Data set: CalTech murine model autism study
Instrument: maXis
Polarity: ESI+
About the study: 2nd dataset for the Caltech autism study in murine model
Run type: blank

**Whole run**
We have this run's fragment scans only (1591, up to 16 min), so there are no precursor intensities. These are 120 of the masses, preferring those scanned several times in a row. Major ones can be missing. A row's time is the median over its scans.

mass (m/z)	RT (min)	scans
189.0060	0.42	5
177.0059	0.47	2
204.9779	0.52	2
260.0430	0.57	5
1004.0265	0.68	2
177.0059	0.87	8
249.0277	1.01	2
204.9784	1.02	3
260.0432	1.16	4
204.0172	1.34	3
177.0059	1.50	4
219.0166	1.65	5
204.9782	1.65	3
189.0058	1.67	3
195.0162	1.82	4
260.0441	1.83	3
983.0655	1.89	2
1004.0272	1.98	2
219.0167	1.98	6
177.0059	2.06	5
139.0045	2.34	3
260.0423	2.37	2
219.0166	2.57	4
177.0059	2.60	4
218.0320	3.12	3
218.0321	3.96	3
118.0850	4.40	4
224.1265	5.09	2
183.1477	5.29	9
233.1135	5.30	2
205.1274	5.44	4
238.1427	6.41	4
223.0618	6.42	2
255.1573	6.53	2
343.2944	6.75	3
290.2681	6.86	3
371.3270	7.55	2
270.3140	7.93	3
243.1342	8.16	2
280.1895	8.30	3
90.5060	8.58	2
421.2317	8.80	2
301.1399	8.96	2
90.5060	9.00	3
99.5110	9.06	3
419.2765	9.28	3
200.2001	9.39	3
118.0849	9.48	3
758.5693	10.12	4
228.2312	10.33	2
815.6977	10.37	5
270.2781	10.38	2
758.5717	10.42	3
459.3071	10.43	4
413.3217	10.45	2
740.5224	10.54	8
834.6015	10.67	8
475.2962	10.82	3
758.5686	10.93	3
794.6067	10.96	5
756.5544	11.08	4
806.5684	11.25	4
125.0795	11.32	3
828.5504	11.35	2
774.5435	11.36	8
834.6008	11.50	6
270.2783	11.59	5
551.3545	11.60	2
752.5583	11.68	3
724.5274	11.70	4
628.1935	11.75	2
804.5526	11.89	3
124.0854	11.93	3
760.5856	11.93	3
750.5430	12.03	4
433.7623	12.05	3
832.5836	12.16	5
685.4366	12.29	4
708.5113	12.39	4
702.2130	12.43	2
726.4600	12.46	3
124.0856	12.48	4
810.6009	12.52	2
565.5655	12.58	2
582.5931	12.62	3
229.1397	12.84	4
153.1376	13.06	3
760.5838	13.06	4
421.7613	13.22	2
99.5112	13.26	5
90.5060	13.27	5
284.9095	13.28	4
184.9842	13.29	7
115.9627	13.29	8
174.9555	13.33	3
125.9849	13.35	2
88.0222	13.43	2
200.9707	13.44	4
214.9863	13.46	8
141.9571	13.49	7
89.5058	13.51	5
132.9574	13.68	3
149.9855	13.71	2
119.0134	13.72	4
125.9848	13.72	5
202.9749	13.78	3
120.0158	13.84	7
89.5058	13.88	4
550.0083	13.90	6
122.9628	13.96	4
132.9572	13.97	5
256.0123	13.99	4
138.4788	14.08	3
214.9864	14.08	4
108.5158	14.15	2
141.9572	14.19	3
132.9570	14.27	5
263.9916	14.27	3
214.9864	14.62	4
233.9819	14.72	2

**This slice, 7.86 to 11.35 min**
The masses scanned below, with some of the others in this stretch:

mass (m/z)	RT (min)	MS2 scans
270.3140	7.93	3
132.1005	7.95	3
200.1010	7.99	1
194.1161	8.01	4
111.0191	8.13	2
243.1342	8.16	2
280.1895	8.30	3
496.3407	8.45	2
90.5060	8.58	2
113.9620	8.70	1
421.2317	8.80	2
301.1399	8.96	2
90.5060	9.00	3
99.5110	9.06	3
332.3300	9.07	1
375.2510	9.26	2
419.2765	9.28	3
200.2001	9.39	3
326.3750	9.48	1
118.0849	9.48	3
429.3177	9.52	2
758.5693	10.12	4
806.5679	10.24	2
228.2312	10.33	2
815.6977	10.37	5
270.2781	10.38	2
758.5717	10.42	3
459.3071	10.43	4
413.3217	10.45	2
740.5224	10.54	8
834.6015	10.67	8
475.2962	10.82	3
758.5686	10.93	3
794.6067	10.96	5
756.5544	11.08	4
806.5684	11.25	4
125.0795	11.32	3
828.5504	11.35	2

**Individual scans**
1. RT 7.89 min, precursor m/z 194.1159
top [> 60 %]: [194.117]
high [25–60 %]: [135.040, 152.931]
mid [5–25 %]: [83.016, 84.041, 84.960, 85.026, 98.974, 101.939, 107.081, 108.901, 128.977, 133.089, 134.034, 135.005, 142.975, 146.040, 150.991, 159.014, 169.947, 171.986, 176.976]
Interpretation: The ion is C11H16NO2+. This scan alone may not settle the call. Some main peaks are unassigned, so the spectrum may be mixed.

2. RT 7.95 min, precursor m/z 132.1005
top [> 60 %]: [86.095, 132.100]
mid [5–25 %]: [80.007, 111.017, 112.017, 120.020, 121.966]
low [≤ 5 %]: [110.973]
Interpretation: Losses from the precursor: CH2O2 to 86.095. No confident formula. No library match.

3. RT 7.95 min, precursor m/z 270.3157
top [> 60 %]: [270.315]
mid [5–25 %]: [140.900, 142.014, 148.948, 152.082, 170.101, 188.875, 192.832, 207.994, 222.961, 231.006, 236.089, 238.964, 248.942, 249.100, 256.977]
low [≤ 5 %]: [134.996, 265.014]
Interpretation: Tentative composition C18H40N+.

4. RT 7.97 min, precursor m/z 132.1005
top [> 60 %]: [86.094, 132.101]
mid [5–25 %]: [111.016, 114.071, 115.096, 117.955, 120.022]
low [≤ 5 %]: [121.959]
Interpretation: Losses from the precursor: CH2O2 to 86.094. No confident formula. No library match.

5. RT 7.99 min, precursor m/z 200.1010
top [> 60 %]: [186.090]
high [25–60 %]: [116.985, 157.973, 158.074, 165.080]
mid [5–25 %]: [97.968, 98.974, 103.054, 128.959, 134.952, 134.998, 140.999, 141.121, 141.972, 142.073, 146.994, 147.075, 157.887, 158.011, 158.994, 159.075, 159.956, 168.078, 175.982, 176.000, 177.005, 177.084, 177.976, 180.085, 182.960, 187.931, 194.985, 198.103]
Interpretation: No confident formula. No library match.

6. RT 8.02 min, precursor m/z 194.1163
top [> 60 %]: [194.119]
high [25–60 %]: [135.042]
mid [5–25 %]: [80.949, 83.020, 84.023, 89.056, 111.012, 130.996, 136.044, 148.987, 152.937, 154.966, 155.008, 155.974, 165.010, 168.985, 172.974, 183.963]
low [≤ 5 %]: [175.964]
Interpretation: Tentative composition C11H16NO2+. This scan alone may not settle the call.

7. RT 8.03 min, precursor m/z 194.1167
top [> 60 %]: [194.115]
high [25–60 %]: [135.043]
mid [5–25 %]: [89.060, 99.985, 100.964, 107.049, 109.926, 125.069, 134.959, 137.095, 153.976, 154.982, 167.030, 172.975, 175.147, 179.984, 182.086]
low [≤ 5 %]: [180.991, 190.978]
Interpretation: Losses from the precursor: C3H9N to 135.043. No confident formula. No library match.

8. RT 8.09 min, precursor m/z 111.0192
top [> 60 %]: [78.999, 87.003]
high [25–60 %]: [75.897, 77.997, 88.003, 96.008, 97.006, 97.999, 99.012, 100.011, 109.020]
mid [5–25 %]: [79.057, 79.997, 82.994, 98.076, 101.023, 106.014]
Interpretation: No confident formula. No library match.

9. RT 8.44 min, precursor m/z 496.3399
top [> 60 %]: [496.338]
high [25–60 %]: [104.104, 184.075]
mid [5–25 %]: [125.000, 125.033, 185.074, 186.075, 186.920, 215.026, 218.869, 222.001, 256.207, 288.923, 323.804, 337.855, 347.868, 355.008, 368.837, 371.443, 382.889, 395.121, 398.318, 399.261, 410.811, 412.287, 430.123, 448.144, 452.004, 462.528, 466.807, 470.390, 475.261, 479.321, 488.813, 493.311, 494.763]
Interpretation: Tentative composition C24H51NO7P+.

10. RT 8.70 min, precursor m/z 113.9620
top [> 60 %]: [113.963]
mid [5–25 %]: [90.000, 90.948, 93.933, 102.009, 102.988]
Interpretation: Likely inorganic or metal-containing ion. This scan alone may not settle the call. Confidence 0.51.

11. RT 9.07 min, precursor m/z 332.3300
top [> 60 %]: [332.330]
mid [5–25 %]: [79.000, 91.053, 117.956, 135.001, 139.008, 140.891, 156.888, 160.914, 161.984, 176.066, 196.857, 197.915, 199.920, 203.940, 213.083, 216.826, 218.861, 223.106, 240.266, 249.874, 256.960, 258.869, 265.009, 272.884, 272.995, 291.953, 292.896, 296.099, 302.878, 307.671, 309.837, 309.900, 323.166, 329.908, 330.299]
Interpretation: Tentative composition C23H42N+.

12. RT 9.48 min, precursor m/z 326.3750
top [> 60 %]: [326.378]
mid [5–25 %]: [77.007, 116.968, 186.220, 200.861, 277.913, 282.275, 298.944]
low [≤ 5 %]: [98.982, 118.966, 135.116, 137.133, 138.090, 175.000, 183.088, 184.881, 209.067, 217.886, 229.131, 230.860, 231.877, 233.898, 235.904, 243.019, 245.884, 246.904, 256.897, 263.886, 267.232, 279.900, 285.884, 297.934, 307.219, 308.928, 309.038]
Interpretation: Tentative composition C22H48N+. This scan alone may not settle the call.

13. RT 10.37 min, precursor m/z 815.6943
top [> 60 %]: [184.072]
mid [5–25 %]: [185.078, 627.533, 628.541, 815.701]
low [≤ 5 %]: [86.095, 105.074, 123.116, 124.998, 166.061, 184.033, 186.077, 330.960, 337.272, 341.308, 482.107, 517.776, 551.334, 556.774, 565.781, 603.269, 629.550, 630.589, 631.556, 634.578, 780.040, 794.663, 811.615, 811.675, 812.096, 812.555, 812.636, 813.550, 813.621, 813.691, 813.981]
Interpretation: Ion C47H96N2O6P+, likely [M+H]+ of C47H95N2O6P; structure open. Confidence 0.75.
Annotated peaks:
184.072 C5H15NO4P+
628.541 C37H75NO4P+
815.701 precursor

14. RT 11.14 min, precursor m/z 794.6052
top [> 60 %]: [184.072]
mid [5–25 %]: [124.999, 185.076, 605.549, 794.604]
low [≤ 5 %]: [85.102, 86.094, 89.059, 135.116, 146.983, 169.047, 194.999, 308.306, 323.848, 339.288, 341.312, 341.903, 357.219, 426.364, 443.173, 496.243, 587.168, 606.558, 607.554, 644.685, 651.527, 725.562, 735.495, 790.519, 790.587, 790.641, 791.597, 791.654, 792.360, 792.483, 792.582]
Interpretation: Lipid: PC O-38:5 (C46H84NO7P, [M+H]+).
Annotated peaks:
124.999 C2H6O4P+
184.072 C5H15NO4P+
605.549 C39H73O4+
794.604 precursor

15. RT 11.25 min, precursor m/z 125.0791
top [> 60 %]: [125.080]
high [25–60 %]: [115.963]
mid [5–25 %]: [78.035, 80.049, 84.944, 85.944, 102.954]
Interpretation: No confident formula. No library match.

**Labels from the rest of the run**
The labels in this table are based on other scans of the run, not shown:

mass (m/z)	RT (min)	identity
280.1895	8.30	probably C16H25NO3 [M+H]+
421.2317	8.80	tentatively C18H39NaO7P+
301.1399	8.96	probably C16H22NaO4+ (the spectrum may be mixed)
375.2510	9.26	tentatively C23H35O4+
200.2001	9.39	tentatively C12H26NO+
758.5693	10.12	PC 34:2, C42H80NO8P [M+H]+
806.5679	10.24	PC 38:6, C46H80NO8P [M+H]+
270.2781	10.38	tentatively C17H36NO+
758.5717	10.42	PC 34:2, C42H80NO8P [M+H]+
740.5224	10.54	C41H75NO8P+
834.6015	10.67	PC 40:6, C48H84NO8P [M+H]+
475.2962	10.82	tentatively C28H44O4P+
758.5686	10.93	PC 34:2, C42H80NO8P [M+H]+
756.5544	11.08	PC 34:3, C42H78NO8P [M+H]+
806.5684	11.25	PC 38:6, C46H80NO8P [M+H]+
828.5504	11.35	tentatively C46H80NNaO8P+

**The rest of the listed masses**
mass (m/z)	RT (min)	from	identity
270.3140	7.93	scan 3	tentatively C18H40N+
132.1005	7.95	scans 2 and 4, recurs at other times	unknown (perhaps background, or a peak's tail)
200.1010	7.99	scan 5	unknown
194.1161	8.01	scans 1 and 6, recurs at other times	probably C11H16NO2+ (the spectrum may be mixed) (perhaps background, or a peak's tail)
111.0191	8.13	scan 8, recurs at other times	unknown (perhaps background, or a peak's tail)
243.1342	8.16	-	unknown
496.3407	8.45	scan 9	tentatively C24H51NO7P+
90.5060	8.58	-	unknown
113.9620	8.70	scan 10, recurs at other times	probably an inorganic or metal-containing ion (perhaps background, or a peak's tail)
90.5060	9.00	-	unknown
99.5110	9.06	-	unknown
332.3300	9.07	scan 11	tentatively C23H42N+
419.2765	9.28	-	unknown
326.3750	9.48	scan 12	tentatively C22H48N+
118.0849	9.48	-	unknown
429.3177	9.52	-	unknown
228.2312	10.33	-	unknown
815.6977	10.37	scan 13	probably C47H95N2O6P [M+H]+
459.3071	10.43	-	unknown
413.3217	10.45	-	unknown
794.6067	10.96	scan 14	PC O-38:5, C46H84NO7P [M+H]+
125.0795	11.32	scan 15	unknown